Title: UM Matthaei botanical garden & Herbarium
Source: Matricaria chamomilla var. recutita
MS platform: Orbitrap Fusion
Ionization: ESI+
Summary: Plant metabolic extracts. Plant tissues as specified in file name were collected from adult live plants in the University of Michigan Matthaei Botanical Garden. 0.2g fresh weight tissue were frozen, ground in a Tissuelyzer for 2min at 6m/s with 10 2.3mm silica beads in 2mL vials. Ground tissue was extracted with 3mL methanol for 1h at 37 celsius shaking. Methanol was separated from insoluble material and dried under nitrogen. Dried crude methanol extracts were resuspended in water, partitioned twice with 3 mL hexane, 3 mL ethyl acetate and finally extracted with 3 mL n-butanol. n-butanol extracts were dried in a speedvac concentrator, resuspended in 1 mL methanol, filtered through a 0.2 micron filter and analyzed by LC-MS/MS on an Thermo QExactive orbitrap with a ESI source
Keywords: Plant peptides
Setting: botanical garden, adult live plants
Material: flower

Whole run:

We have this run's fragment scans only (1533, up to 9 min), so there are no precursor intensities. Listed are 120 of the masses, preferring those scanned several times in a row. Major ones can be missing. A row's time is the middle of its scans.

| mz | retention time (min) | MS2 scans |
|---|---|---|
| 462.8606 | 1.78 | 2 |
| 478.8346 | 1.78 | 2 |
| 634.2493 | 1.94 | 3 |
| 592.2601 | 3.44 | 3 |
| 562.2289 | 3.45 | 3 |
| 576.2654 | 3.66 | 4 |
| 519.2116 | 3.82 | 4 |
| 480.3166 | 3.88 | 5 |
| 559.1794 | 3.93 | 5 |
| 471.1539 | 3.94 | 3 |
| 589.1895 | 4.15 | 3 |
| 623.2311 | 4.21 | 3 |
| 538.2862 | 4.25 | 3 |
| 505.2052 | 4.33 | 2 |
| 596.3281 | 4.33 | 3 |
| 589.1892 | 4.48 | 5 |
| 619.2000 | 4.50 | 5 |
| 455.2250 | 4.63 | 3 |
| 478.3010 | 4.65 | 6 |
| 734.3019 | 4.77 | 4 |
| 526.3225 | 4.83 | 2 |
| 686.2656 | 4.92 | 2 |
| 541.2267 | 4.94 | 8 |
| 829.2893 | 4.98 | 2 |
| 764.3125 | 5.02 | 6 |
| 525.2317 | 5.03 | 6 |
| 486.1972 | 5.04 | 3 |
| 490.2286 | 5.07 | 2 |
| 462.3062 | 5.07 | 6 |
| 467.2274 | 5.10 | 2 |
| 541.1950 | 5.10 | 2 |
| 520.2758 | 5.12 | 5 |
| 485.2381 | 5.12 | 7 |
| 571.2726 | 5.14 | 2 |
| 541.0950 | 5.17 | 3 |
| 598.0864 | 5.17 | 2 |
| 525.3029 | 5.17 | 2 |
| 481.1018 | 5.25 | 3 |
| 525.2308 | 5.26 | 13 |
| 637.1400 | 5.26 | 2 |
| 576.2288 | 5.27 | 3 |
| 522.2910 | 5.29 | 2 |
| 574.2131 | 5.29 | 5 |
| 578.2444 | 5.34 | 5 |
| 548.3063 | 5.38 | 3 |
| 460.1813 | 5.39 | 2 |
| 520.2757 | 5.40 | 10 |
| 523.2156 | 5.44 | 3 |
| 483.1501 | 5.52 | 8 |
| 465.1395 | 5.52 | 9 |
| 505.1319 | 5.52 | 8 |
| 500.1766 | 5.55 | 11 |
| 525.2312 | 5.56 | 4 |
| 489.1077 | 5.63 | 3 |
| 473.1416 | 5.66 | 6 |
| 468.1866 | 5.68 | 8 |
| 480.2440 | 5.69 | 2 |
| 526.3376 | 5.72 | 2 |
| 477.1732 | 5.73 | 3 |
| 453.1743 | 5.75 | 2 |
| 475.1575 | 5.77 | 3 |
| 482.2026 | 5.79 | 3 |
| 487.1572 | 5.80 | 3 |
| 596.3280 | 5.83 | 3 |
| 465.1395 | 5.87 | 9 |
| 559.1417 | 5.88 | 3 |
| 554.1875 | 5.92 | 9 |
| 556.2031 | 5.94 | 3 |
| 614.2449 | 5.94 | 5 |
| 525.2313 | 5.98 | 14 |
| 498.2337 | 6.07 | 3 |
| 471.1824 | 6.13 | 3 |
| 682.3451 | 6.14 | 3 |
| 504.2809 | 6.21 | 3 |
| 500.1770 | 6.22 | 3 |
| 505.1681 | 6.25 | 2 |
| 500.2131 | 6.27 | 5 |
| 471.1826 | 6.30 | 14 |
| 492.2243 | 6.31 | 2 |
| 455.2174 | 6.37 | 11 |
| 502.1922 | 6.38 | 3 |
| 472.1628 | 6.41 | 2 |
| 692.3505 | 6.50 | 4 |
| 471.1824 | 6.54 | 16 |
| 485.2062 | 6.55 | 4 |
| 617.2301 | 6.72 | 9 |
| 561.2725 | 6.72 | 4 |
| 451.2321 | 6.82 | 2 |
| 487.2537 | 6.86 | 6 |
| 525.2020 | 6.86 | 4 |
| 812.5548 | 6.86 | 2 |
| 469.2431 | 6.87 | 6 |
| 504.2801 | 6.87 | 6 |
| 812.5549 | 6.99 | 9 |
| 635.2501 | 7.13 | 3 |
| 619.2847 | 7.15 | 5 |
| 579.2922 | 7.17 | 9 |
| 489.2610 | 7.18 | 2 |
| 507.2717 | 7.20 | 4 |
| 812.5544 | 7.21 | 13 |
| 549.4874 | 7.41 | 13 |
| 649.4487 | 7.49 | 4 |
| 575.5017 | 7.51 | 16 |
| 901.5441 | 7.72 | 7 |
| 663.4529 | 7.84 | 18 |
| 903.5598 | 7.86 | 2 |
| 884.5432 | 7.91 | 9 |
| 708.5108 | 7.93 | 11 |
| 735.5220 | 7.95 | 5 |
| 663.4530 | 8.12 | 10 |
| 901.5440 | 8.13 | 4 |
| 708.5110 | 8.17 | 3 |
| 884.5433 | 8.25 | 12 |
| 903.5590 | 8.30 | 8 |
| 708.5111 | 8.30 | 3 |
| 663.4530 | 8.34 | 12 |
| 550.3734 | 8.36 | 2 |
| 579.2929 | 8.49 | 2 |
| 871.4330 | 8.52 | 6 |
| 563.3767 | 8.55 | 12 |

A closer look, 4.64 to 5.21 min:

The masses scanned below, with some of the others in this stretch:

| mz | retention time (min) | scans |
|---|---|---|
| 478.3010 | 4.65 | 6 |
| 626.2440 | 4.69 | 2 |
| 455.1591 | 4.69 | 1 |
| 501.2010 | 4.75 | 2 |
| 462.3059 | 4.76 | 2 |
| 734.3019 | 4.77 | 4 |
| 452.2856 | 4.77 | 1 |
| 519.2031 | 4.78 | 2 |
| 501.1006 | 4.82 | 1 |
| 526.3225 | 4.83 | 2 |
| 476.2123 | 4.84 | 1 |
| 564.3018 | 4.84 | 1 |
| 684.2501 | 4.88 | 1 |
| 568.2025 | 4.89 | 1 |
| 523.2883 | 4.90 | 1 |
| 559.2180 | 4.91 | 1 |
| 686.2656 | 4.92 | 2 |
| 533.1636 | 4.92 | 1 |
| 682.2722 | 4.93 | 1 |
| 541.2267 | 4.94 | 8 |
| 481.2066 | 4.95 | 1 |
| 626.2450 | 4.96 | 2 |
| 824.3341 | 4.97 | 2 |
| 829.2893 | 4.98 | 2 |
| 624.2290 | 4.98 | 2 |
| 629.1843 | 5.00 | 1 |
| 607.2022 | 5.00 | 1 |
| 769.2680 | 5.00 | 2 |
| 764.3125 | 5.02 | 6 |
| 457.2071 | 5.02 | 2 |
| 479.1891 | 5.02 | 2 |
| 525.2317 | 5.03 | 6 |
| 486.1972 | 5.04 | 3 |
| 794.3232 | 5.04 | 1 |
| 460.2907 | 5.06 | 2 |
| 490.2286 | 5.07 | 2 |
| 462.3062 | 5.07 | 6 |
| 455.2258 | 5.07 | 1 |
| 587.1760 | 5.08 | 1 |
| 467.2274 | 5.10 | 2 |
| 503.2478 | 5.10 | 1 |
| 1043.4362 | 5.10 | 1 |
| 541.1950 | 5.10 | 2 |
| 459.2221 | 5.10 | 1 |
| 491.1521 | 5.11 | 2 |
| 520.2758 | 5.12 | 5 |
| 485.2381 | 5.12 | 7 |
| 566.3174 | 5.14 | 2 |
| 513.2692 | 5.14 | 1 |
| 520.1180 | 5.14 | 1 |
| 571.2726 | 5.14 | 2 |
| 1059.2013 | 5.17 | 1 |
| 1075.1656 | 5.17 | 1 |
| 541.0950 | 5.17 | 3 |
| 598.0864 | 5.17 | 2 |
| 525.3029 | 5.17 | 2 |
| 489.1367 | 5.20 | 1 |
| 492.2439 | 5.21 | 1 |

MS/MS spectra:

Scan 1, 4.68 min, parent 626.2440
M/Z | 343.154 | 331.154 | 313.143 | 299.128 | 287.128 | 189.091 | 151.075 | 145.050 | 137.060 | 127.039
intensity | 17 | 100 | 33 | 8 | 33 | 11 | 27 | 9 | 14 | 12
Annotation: C29H40NO14+; most likely C29H36O14 as [M+NH4]+. No structure assigned. Confidence 0.95.
Possible structures for C29H36O14 [M+NH4]+ (probability): COc1cc(C2Oc3c(OC)cc(CCCO)cc3C2COC2OC(COC(=O)CC(=O)O)C(O)C(O)C2O)ccc1O (in silico), p=21%; not listed, p=79%
Peak assignments: 343.154 C20H23O5+; 331.154 C19H23O5+; 313.143 C19H21O4+; 299.128 C18H19O4+; 287.128 C17H19O4+; 189.091 C12H13O2+; 151.075 C9H11O2+; 145.050 C6H9O4+; 137.060 C8H9O2+; 127.039 C6H7O3+

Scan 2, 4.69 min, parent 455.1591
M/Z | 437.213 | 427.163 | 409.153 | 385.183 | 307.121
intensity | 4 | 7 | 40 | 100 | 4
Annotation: Losses from the precursor: CH2O2 to 409.153. Formula candidates: C22H32ClN2O2S2+ 0.15.

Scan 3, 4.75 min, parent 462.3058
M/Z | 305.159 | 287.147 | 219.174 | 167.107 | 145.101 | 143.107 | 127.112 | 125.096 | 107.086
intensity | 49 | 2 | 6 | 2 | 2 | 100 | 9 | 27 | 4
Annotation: C23H44NO8+; most likely C23H40O8 as [M+NH4]+. No structure assigned. A better scan would help confirm this. Confidence 0.84.
Peak assignments: 305.159 C14H25O7+; 219.174 C15H23O+; 143.107 C8H15O2+; 127.112 C8H15O+; 125.096 C8H13O+

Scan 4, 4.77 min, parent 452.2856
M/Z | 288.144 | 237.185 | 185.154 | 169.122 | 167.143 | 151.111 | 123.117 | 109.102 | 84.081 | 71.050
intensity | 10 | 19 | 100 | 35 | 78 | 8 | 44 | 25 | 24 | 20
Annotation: Ion formula probably C21H42NO9+. Another ion of the same compound would help confirm this. Confidence 0.76.
Peak assignments: 237.185 C15H25O2+; 185.154 C11H21O2+; 169.122 C10H17O2+; 167.143 C11H19O+; 151.111 C10H15O+; 123.117 C9H15+; 109.102 C8H13+; 84.081 C5H10N+; 71.050 C4H7O+

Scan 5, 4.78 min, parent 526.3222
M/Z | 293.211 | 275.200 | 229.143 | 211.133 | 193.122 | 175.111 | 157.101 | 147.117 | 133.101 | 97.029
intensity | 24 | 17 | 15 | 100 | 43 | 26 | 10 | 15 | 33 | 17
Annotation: C24H48NO11+; most likely C24H44O11 as [M+NH4]+. No structure assigned. Confidence 0.97.
Peak assignments: 275.200 C18H27O2+; 229.143 C12H21O4+; 211.133 C12H19O3+; 193.122 C12H17O2+; 175.111 C12H15O+; 157.101 C12H13+; 147.117 C11H15+; 133.101 C10H13+; 97.029 C5H5O2+

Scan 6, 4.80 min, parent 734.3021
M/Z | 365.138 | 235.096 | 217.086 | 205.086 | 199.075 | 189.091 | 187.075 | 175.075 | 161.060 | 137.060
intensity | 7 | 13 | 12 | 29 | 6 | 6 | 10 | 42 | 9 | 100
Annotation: C36H48NO15+; most likely C36H44O15 as [M+NH4]+. No structure assigned. Confidence 0.99.
Peak assignments: 365.138 C22H21O5+; 235.096 C13H15O4+; 217.086 C13H13O3+; 205.086 C12H13O3+; 199.075 C13H11O2+; 189.091 C12H13O2+; 187.075 C12H11O2+; 175.075 C11H11O2+; 161.060 C10H9O2+; 137.060 C8H9O2+

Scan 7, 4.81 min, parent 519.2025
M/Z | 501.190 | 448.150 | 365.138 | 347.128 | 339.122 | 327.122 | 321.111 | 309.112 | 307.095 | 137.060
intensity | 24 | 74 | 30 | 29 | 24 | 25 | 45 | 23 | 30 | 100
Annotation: Ion formula C30H31O8+; adduct and structure open. Confidence 0.95.
Peak assignments: 501.190 C30H29O7+ (H2O lost); 448.150 C26H24O7+•; 365.138 C22H21O5+; 347.128 C22H19O4+; 339.122 C20H19O5+; 327.122 C19H19O5+; 321.111 C20H17O4+; 309.112 C19H17O4+; 307.095 C19H15O4+; 137.060 C8H9O2+

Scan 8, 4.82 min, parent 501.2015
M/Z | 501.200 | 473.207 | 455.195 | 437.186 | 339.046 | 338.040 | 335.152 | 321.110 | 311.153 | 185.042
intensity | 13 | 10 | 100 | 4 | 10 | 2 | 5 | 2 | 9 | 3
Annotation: Losses from the precursor: CO to 473.207, CH2O2 to 455.195. Formula candidates: C25H35NaO7P+ 0.27.

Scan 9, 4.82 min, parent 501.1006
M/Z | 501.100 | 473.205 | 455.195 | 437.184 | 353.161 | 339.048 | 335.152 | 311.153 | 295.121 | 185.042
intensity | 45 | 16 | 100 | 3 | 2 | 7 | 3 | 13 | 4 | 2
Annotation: Ion formula probably C22H22NaO12+. A better scan would help confirm this. Much of the strong signal is not assigned to this ion.

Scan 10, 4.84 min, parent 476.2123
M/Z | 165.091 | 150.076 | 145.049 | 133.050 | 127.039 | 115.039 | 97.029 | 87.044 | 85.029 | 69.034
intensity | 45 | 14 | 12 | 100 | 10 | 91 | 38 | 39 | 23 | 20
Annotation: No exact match. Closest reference: a known compound, CC(C)=CCc1cc(OC2OC(COC3OCC(O)(CO)C3O)C(O)C(O)C2O)ccc1O ([M+NH4]+ 490.2283), shifted by -14.0157 (-CH2). Likely C21H30O11, observed as [M+NH4]+. Likely change: one CH2 fewer (demethylated form or lower homolog). The scaffold is a hypothesis.
Peak assignments: 165.091 C10H13O2+; 150.076 C5H12NO4+; 145.049 C6H9O4+; 133.050 C5H9O4+; 127.039 C6H7O3+; 115.039 C5H7O3+; 97.029 C5H5O2+; 87.044 C4H7O2+; 85.029 C4H5O2+; 69.034 C4H5O+

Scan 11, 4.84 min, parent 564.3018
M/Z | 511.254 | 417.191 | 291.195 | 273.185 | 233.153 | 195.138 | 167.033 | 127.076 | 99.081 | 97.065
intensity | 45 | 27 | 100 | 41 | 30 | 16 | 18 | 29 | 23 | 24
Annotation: Ion formula probably C26H46NO12+. Confidence 0.80.
Peak assignments: 511.254 C26H39O10+ (2 H2O + NH3 lost); 417.191 C23H29O7+; 291.195 C18H27O3+; 273.185 C18H25O2+; 233.153 C15H21O2+; 195.138 C12H19O2+; 167.033 C8H7O4+; 127.076 C7H11O2+; 99.081 C6H11O+; 97.065 C6H9O+

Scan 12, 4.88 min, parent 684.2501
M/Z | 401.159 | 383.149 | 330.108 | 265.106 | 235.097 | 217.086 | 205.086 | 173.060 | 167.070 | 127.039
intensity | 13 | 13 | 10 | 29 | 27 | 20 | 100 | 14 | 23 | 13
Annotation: C31H42NO16+; most likely C31H38O16 as [M+NH4]+. No structure assigned. Confidence 0.99. Class: Lignan glycosides.
Possible structures for C31H38O16 [M+NH4]+ (probability): COc1cc(C2OCC3C(c4cc(OC)c(OC5OC(COC(=O)CC(=O)O)C(O)C(O)C5O)c(OC)c4)OCC23)cc(OC)c1O (in silico), p=22%; not listed, p=78%
Peak assignments: 401.159 C22H25O7+; 383.149 C22H23O6+; 265.106 C14H17O5+; 235.097 C13H15O4+; 217.086 C13H13O3+; 205.086 C12H13O3+; 173.060 C11H9O2+; 167.070 C9H11O3+; 127.039 C6H7O3+

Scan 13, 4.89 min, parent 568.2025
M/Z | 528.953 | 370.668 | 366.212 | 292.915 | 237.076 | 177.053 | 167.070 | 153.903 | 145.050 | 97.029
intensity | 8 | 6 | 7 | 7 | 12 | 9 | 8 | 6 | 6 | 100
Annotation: Ion formula probably C26H34NO13+. Confidence 0.55.
Peak assignments: 237.076 C12H13O5+; 167.070 C9H11O3+; 145.050 C6H9O4+; 97.029 C5H5O2+

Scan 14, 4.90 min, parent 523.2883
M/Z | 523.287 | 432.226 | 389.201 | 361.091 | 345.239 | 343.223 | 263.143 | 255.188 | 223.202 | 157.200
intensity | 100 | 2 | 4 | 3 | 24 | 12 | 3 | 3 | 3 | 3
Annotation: C26H44NaO9+; most likely C26H44O9 as [M+Na]+. No structure assigned. A better scan would help confirm this. Confidence 0.92.
Peak assignments: 523.287 C26H44NaO9+ (precursor); 345.239 C20H34NaO3+; 343.223 C20H32NaO3+; 263.143 C19H19O+

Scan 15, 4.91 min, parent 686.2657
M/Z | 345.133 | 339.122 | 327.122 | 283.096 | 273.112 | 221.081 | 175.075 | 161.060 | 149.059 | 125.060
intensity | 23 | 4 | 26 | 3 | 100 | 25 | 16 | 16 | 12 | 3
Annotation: C31H44NO16+; most likely C31H40O16 as [M+NH4]+. No structure assigned. Confidence 0.98. Class: 2-arylbenzofuran flavonoids.
Possible structures for C31H40O16 [M+NH4]+ (probability): COc1cc(C2Oc3c(OC4OC(CO)C(O)C(O)C4O)cc(CCC=O)cc3C2CO)ccc1OC1OC(CO)C(O)C(O)C1O (in silico), p=7%; COc1cc(C2Oc3c(OC)cc(C=COC4OC(CO)C(O)C(O)C4O)cc3C2CO)ccc1OC1OC(CO)C(O)C(O)C1O, p=6%; not listed, p=87%
Peak assignments: 345.133 C19H21O6+; 327.122 C19H19O5+; 273.112 C16H17O4+; 221.081 C12H13O4+; 175.075 C11H11O2+; 161.060 C10H9O2+; 149.059 C9H9O2+

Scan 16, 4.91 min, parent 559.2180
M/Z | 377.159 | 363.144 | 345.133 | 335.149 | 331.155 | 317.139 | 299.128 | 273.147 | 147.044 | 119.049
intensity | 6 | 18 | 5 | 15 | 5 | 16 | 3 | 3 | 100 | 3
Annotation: Ion formula probably C29H35O11+. Confidence 0.55.
Peak assignments: 377.159 C20H25O7+; 363.144 C19H23O7+; 345.133 C19H21O6+; 335.149 C18H23O6+; 331.155 C19H23O5+; 317.139 C18H21O5+; 147.044 C9H7O2+

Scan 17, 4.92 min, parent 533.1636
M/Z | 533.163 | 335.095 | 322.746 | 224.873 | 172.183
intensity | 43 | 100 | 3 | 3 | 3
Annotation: Ion formula probably C26H29O12+. A better scan would help confirm this.

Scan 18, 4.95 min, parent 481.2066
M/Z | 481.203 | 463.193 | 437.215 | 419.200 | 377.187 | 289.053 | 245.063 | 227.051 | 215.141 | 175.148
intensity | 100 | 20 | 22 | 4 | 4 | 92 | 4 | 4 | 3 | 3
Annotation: C22H34NaO10+; most likely C22H34O10 as [M+Na]+. No structure assigned. Confidence 0.98.
Possible structures for C22H34O10 [M+Na]+ (probability): CC1=CC(O)CC(C)(C)C1C=CC(C)OC1OC(COC(=O)CC(=O)O)C(O)C(O)C1O (in silico), p=10%; CC1=C(C=CC(C)O)C(C)(C)CC(OC2OC(COC(=O)CC(=O)O)C(O)C(O)C2O)C1 (in silico), p=4%; not listed, p=86%
Peak assignments: 481.203 C22H34NaO10+ (precursor); 463.193 C22H32NaO9+ (H2O lost); 437.215 C21H34NaO8+ (CO2 lost); 289.053 C9H14NaO9+; 245.063 C8H14NaO7+

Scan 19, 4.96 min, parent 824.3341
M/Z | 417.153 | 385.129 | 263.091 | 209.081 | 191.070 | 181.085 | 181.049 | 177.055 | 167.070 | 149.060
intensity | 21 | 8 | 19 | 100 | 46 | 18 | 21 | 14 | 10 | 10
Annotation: C39H54NO18+; most likely C39H50O18 as [M+NH4]+. No structure assigned. Confidence 0.98.
Possible structures for C39H50O18 [M+NH4]+ (probability): COc1cc(C2OCC3C(c4cc(OC)c(OC(CO)C(O)c5cc(OC)c(OC6OC(CO)C(O)C(O)C6O)c(OC)c5)c(OC)c4)OCC23)cc(OC)c1O, p=9%; COc1cc(C(O)C(CO)Oc2c(OC)cc(C3OCC4C(c5cc(OC)c(OC6OC(CO)C(O)C(O)C6O)c(OC)c5)OCC34)cc2OC)cc(OC)c1O, p=7%; not listed, p=84%
Peak assignments: 417.153 C22H25O8+; 385.129 C21H21O7+; 263.091 C14H15O5+; 209.081 C11H13O4+; 191.070 C11H11O3+; 181.085 C10H13O3+; 181.049 C9H9O4+; 177.055 C10H9O3+; 167.070 C9H11O3+; 149.060 C9H9O2+

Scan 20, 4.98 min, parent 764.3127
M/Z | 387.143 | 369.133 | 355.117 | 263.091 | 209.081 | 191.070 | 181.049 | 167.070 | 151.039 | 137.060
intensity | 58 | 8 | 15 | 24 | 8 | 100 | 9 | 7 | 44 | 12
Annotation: [M+NH4]+ of C37H46O16; a weak lead is COc1cc(C2OC(c3cc(OC)c(OC(CO)C(O)c4ccc(OC5OC(CO)C(O)C(O)C5O)c(OC)c4)c(OC)c3)C3COCC23)ccc1O or something close to it. Confidence 0.52.
Peak assignments: 387.143 C21H23O7+; 369.133 C21H21O6+; 355.117 C20H19O6+; 263.091 C14H15O5+; 209.081 C11H13O4+; 191.070 C11H11O3+; 181.049 C9H9O4+; 167.070 C9H11O3+; 151.039 C8H7O3+; 137.060 C8H9O2+

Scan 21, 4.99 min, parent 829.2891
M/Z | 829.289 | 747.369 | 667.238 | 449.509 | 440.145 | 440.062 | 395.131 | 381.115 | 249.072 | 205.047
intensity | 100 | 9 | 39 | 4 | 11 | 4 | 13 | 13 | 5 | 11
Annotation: Appears at about the same time as scan 19, and together they fit one molecule, C39H50O18, as [M+NH4]+ there and [M+Na]+ here. So this ion is probably C39H50NaO18+.
Possible structures for C39H50O18 [M+Na]+ (probability): COc1cc(C2OCC3C(c4cc(OC)c(OC(CO)C(O)c5cc(OC)c(OC6OC(CO)C(O)C(O)C6O)c(OC)c5)c(OC)c4)OCC23)cc(OC)c1O, p=29%; COc1cc(C(O)C(CO)Oc2c(OC)cc(C3OCC4C(c5cc(OC)c(OC6OC(CO)C(O)C(O)C6O)c(OC)c5)OCC34)cc2OC)cc(OC)c1O, p=7%; COc1cc(C2OCC3C(c4cc(OC)c(OC(CO)C(O)c5ccc(OC)c(OC6OC(CO)C(O)C(O)C6O)c5OC)c(OC)c4)OCC23)cc(OC)c1O (in silico), p=3%; not listed, p=61%
Peak assignments: 829.289 C39H50NaO18+ (precursor); 667.238 C33H40NaO13+; 395.131 C17H24NaO9+; 381.115 C16H22NaO9+; 205.047 C9H10NaO4+

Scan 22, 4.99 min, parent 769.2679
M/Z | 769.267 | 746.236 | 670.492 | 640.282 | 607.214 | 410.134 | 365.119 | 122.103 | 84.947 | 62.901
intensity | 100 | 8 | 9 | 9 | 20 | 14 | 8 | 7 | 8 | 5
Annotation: Comes out with scan 20, and together they fit one molecule, C37H46O16, as [M+NH4]+ there and [M+Na]+ here. So this ion is probably C37H46NaO16+.

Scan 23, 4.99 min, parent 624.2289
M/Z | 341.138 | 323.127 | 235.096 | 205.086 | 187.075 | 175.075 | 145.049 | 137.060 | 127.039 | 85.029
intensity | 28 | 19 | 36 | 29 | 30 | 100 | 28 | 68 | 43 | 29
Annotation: C29H38NO14+; most likely C29H34O14 as [M+NH4]+. No structure assigned. Confidence 1.00. Class: Lignan glycosides.
Possible structures for C29H34O14 [M+NH4]+ (probability): COc1cc(C2OCC3C(c4ccc(OC5OC(COC(=O)CC(=O)O)C(O)C(O)C5O)c(OC)c4)OCC23)ccc1O (in silico), p=15%; not listed, p=85%
Peak assignments: 341.138 C20H21O5+; 323.127 C20H19O4+; 235.096 C13H15O4+; 205.086 C12H13O3+; 187.075 C12H11O2+; 175.075 C11H11O2+; 145.049 C6H9O4+; 137.060 C8H9O2+; 127.039 C6H7O3+; 85.029 C4H5O2+

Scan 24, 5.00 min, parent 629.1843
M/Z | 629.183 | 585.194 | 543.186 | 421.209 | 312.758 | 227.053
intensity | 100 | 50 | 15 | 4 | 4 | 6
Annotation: Appears at about the same time as scan 23, and the two masses fit one molecule, C29H34O14, as [M+NH4]+ there and [M+Na]+ here. So this ion is probably C29H34NaO14+.
Peak assignments: 629.183 C29H34NaO14+ (precursor); 585.194 C28H34NaO12+ (CO2 lost); 227.053 C8H12NaO6+

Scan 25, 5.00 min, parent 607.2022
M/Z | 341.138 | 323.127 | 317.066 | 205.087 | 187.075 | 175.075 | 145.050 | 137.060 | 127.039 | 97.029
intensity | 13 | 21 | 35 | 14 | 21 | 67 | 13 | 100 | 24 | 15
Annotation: Appears at about the same time as scan 23, and together they fit one molecule, C29H34O14, as [M+NH4]+ there and [M+H]+ here. That would make the ion C29H35O14+.
Possible structures for C29H34O14 [M+H]+ (probability): COc1cc(C2OCC3C(c4ccc(OC5OC(COC(=O)CC(=O)O)C(O)C(O)C5O)c(OC)c4)OCC23)ccc1O (in silico), p=15%; not listed, p=85%
Peak assignments: 341.138 C20H21O5+; 323.127 C20H19O4+; 317.066 C16H13O7+; 205.087 C12H13O3+; 187.075 C12H11O2+; 175.075 C11H11O2+; 145.050 C6H9O4+; 137.060 C8H9O2+; 127.039 C6H7O3+; 97.029 C5H5O2+

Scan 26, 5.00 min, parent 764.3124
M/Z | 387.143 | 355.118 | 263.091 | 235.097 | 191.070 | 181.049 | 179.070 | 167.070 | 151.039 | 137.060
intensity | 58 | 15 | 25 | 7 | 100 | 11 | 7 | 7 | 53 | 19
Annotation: [M+NH4]+ of C37H46O16; a weak lead is COc1cc(C2OC(c3cc(OC)c(OC(CO)C(O)c4ccc(OC5OC(CO)C(O)C(O)C5O)c(OC)c4)c(OC)c3)C3COCC23)ccc1O or something close to it. Confidence 0.52.
Peak assignments: 387.143 C21H23O7+; 355.118 C20H19O6+; 263.091 C14H15O5+; 235.097 C13H15O4+; 191.070 C11H11O3+; 181.049 C9H9O4+; 179.070 C10H11O3+; 167.070 C9H11O3+; 151.039 C8H7O3+; 137.060 C8H9O2+

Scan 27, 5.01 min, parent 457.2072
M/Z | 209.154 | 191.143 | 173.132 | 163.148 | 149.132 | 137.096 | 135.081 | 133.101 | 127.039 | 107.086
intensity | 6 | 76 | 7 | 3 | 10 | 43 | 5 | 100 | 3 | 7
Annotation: Ion formula C22H33O10+; adduct and structure open. Confidence 1.00. Class: Fatty Acyls.
Peak assignments: 209.154 C13H21O2+; 191.143 C13H19O+; 173.132 C13H17+; 149.132 C11H17+; 137.096 C9H13O+; 135.081 C9H11O+; 133.101 C10H13+; 107.086 C8H11+

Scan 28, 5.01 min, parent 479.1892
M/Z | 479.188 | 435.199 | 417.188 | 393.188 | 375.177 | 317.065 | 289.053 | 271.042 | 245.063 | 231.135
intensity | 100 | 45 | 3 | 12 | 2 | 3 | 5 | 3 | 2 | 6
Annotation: C22H32NaO10+; most likely C22H32O10 as [M+Na]+. No structure assigned. Confidence 0.97.
Possible structures for C22H32O10 [M+Na]+ (probability): CC1=CC(=O)CC(C)(C)C1C=CC(C)OC1OC(COC(=O)CC(=O)O)C(O)C(O)C1O (in silico), p=16%; not listed, p=84%
Peak assignments: 479.188 C22H32NaO10+ (precursor); 435.199 C21H32NaO8+ (CO2 lost); 417.188 C21H30NaO7+ (CH2O3 lost); 393.188 C19H30NaO7+ (C3H2O3 lost); 375.177 C19H28NaO6+; 317.065 C14H14NaO7+; 289.053 C9H14NaO9+; 271.042 C9H12NaO8+; 231.135 C13H20NaO2+

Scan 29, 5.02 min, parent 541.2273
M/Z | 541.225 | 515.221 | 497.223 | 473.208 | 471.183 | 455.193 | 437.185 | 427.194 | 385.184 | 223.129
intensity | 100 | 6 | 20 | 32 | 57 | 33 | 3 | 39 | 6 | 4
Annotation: C24H38NaO12+; most likely C24H38O12 as [M+Na]+. No structure assigned. A better scan would help confirm this. Confidence 0.76.
Peak assignments: 541.225 C24H38NaO12+ (precursor); 471.183 C20H32NaO11+ (C4H6O lost); 455.193 C22H31O10+; 427.194 C19H32NaO9+

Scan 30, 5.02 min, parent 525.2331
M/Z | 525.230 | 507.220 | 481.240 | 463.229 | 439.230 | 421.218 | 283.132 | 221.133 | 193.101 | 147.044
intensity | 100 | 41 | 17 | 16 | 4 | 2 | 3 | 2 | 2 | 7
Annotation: C24H38NaO11+; most likely C24H38O11 as [M+Na]+. No structure assigned. Confidence 0.93.
Peak assignments: 525.230 C24H38NaO11+ (precursor); 507.220 C24H36NaO10+ (H2O lost); 481.240 C23H38NaO9+ (CO2 lost); 463.229 C23H36NaO8+ (CH2O3 lost); 439.230 C21H36NaO8+ (C3H2O3 lost); 421.218 C21H34NaO7+; 283.132 C18H19O3+; 221.133 C17H17+; 193.101 C15H13+; 147.044 C9H7O2+

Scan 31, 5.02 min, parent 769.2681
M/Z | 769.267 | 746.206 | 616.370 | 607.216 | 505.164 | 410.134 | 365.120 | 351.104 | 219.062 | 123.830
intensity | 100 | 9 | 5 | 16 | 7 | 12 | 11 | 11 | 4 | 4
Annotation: Elutes with scan 20, and together they fit one molecule, C37H46O16, as [M+NH4]+ there and [M+Na]+ here. That would make the ion C37H46NaO16+.
Possible structures for C37H46O16 [M+Na]+ (probability): COc1cc(C2OCC3C(c4cc(OC)c(OC(CO)C(O)c5ccc(OC6OC(CO)C(O)C(O)C6O)c(OC)c5)c(OC)c4)OCC23)ccc1O (in silico), p=14%; COc1cc(C2OC(c3cc(OC)c(OC(CO)C(O)c4ccc(OC5OC(CO)C(O)C(O)C5O)c(OC)c4)c(OC)c3)C3COCC23)ccc1O, p=4%; not listed, p=82%
Peak assignments: 769.267 C37H46NaO16+ (precursor); 607.216 C31H36NaO11+; 365.120 C16H22NaO8+; 351.104 C15H20NaO8+

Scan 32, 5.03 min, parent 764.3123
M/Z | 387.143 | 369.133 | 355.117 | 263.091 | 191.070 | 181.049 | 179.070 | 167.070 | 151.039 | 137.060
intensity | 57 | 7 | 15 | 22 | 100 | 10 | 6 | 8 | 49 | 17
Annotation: [M+NH4]+ of C37H46O16; a weak lead is COc1cc(C2OC(c3cc(OC)c(OC(CO)C(O)c4ccc(OC5OC(CO)C(O)C(O)C5O)c(OC)c4)c(OC)c3)C3COCC23)ccc1O or something close to it. Confidence 0.52. Class: Lignan glycosides.
Peak assignments: 387.143 C21H23O7+; 369.133 C21H21O6+; 355.117 C20H19O6+; 263.091 C14H15O5+; 191.070 C11H11O3+; 181.049 C9H9O4+; 179.070 C10H11O3+; 167.070 C9H11O3+; 151.039 C8H7O3+; 137.060 C8H9O2+

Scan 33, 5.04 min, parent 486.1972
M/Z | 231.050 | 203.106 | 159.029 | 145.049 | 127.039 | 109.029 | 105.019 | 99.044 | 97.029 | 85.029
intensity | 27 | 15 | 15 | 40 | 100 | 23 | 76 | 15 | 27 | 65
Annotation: C22H32NO11+; most likely C22H28O11 as [M+NH4]+. No structure assigned. Confidence 0.99.
Peak assignments: 231.050 C9H11O7+; 203.106 C13H15O2+; 159.029 C6H7O5+; 145.049 C6H9O4+; 127.039 C6H7O3+; 109.029 C6H5O2+; 105.019 C3H5O4+; 99.044 C5H7O2+; 97.029 C5H5O2+; 85.029 C4H5O2+

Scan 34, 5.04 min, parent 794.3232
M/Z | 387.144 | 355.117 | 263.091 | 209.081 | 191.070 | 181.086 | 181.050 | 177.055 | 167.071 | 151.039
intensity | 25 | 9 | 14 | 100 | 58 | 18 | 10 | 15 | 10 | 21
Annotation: [M+NH4]+ of C38H48O17; a weak lead is COc1cc(C(O)C(CO)Oc2c(OC)cc(C3OC(c4cc(OC)c(O)c(OC)c4)C4COCC34)cc2OC)ccc1OC1OC(CO)C(O)C(O)C1O or something close to it. Confidence 0.52. Class: Lignan glycosides.
Peak assignments: 387.144 C21H23O7+; 355.117 C20H19O6+; 263.091 C14H15O5+; 209.081 C11H13O4+; 191.070 C11H11O3+; 181.086 C10H13O3+; 181.050 C9H9O4+; 177.055 C10H9O3+; 167.071 C9H11O3+; 151.039 C8H7O3+

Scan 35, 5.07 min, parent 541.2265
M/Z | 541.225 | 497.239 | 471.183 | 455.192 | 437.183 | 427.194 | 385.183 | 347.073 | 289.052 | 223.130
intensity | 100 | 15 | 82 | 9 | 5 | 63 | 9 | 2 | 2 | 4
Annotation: C24H38NaO12+; most likely C24H38O12 as [M+Na]+. No structure assigned. Confidence 0.88.
Peak assignments: 541.225 C24H38NaO12+ (precursor); 497.239 C23H38NaO10+ (CO2 lost); 471.183 C20H32NaO11+ (C4H6O lost); 455.192 C22H31O10+; 437.183 C22H29O9+; 427.194 C19H32NaO9+; 385.183 C17H30NaO8+; 223.130 C11H20NaO3+

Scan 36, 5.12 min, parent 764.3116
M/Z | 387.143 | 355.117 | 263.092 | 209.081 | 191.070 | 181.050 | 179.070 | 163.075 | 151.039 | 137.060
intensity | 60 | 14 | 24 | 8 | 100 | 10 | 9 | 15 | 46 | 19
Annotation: [M+NH4]+ of C37H46O16; a weak lead is COc1cc(C2OC(c3cc(OC)c(OC(CO)C(O)c4ccc(OC5OC(CO)C(O)C(O)C5O)c(OC)c4)c(OC)c3)C3COCC23)ccc1O or something close to it. Confidence 0.52.
Peak assignments: 387.143 C21H23O7+; 355.117 C20H19O6+; 263.092 C14H15O5+; 209.081 C11H13O4+; 191.070 C11H11O3+; 181.050 C9H9O4+; 179.070 C10H11O3+; 163.075 C10H11O2+; 151.039 C8H7O3+; 137.060 C8H9O2+

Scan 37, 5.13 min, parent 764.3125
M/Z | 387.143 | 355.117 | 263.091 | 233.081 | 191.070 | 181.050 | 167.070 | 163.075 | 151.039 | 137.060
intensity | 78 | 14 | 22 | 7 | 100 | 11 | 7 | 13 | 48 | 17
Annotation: [M+NH4]+ of C37H46O16; a weak lead is COc1cc(C2OC(c3cc(OC)c(OC(CO)C(O)c4ccc(OC5OC(CO)C(O)C(O)C5O)c(OC)c4)c(OC)c3)C3COCC23)ccc1O or something close to it. Confidence 0.52.
Peak assignments: 387.143 C21H23O7+; 355.117 C20H19O6+; 263.091 C14H15O5+; 233.081 C13H13O4+; 191.070 C11H11O3+; 181.050 C9H9O4+; 167.070 C9H11O3+; 163.075 C10H11O2+; 151.039 C8H7O3+; 137.060 C8H9O2+

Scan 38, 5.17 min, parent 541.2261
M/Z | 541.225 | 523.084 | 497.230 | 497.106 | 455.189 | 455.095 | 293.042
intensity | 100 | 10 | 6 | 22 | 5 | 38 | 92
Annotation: Ion formula probably C26H37O12+. A better scan would help confirm this.

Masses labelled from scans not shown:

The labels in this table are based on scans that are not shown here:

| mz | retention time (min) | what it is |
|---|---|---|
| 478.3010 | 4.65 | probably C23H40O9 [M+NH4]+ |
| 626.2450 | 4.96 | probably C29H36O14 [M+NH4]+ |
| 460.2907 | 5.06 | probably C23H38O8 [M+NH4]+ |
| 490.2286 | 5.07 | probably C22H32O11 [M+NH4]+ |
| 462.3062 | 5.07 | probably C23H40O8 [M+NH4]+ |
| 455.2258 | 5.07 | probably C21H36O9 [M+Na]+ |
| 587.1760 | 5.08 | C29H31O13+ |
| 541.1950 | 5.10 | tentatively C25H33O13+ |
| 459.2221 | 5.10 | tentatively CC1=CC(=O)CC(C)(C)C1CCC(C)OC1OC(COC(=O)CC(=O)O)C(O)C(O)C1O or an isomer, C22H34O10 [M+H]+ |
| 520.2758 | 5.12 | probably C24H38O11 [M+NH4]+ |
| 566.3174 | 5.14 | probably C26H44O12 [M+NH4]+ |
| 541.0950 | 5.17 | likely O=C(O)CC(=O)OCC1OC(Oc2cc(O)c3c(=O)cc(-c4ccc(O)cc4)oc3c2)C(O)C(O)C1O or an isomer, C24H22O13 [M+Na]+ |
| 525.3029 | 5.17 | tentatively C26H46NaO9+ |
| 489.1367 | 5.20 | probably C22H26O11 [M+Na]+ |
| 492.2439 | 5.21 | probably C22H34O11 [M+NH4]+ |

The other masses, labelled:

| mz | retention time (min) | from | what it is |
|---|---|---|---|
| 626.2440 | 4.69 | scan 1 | probably C29H36O14 [M+NH4]+ |
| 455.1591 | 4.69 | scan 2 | no label |
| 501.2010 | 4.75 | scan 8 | no label |
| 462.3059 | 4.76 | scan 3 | probably C23H40O8 [M+NH4]+ |
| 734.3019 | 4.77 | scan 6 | probably C36H44O15 [M+NH4]+ |
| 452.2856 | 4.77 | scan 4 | tentatively C21H42NO9+ |
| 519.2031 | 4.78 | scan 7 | C30H31O8+ |
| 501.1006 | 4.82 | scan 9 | tentatively C22H22NaO12+ (the spectrum may be mixed) |
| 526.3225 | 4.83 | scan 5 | probably C24H44O11 [M+NH4]+ |
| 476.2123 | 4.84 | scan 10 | probably C21H30O11 [M+NH4]+ |
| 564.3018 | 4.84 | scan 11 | tentatively C26H46NO12+ |
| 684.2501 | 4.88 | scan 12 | probably C31H38O16 [M+NH4]+ |
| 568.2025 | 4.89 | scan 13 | tentatively C26H34NO13+ |
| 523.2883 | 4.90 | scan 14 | probably C26H44O9 [M+Na]+ |
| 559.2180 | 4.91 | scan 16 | tentatively C29H35O11+ |
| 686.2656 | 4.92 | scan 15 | probably C31H40O16 [M+NH4]+ |
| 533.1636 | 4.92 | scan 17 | tentatively C26H29O12+ |
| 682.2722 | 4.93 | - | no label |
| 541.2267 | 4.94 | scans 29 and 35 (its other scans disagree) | probably C24H38O12 [M+Na]+ |
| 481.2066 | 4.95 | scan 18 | probably C22H34O10 [M+Na]+ |
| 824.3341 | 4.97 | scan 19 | probably C39H50O18 [M+NH4]+ |
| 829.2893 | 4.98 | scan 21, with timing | probably [M+Na]+ of the molecule that gives 824.3341 (C39H50O18) |
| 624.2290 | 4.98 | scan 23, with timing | probably [M+NH4]+ of the molecule that gives 607.2022 (C29H34O14) |
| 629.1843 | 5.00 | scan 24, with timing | probably [M+Na]+ of the molecule that gives 607.2022 (C29H34O14) |
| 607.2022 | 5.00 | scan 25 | probably C29H34O14 [M+H]+ |
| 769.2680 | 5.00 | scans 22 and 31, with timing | probably [M+Na]+ of the molecule that gives 764.3125 (C37H46O16) |
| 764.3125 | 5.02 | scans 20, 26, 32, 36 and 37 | tentatively COc1cc(C2OC(c3cc(OC)c(OC(CO)C(O)c4ccc(OC5OC(CO)C(O)C(O)C5O)c(OC)c4)c(OC)c3)C3COCC23)ccc1O or an isomer, C37H46O16 [M+NH4]+ |
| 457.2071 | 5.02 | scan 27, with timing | probably [M+H]+ of the molecule that gives 479.1891 (C22H32O10) |
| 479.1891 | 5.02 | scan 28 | probably C22H32O10 [M+Na]+ |
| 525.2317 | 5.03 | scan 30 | probably C24H38O11 [M+Na]+ |
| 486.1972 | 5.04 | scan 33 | probably C22H28O11 [M+NH4]+ |
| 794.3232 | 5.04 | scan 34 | tentatively COc1cc(C(O)C(CO)Oc2c(OC)cc(C3OC(c4cc(OC)c(O)c(OC)c4)C4COCC34)cc2OC)ccc1OC1OC(CO)C(O)C(O)C1O or an isomer, C38H48O17 [M+NH4]+ |
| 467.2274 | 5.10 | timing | probably [M+H-2H2O]+ of the molecule that gives 520.2758 (C24H38O11) |
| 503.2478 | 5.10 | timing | probably [M+H]+ of the molecule that gives 525.2317 (C24H38O11) |
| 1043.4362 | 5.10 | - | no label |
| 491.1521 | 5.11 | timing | probably [M+Na]+ of the molecule that gives 486.1972 (C22H28O11) |
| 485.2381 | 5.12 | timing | probably [M+H-H2O]+ of the molecule that gives 520.2758 (C24H38O11) |
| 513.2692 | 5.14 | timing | probably [M+H-2H2O]+ of the molecule that gives 566.3174 (C26H44O12) |
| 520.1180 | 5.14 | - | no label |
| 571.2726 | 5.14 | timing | probably [M+Na]+ of the molecule that gives 566.3174 (C26H44O12) |
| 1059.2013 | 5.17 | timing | probably [2M+Na]+ of the molecule that gives 541.0950 (C24H22O13) |
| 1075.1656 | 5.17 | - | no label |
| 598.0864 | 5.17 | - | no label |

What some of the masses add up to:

- At 4.97 min, 2 masses probably come from one molecule, C39H50O18: 824.3341 [M+NH4]+ and 829.2893 [M+Na]+.
- At 5.00 min, 3 masses probably come from one molecule, C29H34O14: 607.2022 [M+H]+, 629.1843 [M+Na]+ and 624.2290 [M+NH4]+.
- At 5.02 min, 2 masses probably come from one molecule, tentatively COc1cc(C2OC(c3cc(OC)c(OC(CO)C(O)c4ccc(OC5OC(CO)C(O)C(O)C5O)c(OC)c4)c(OC)c3)C3COCC23)ccc1O or an isomer (C37H46O16): 764.3125 [M+NH4]+ and 769.2680 [M+Na]+.
- At 5.02 min, 2 masses probably come from one molecule, C22H32O10: 479.1891 [M+Na]+ and 457.2071 [M+H]+.
- At 5.03 min, 2 masses probably come from one molecule, C24H38O11: 525.2317 [M+Na]+ and 503.2478 [M+H]+.
- At 5.04 min, 2 masses probably come from one molecule, C22H28O11: 486.1972 [M+NH4]+ and 491.1521 [M+Na]+.
- At 5.12 min, 3 masses probably come from one molecule, C24H38O11: 520.2758 [M+NH4]+, 485.2381 [M+H-H2O]+ and 467.2274 [M+H-2H2O]+.
- At 5.14 min, 3 masses probably come from one molecule, C26H44O12: 566.3174 [M+NH4]+, 571.2726 [M+Na]+ and 513.2692 [M+H-2H2O]+.
- At 5.17 min, 2 masses probably come from one molecule, likely O=C(O)CC(=O)OCC1OC(Oc2cc(O)c3c(=O)cc(-c4ccc(O)cc4)oc3c2)C(O)C(O)C1O or an isomer (C24H22O13): 541.0950 [M+Na]+ and 1059.2013 [2M+Na]+.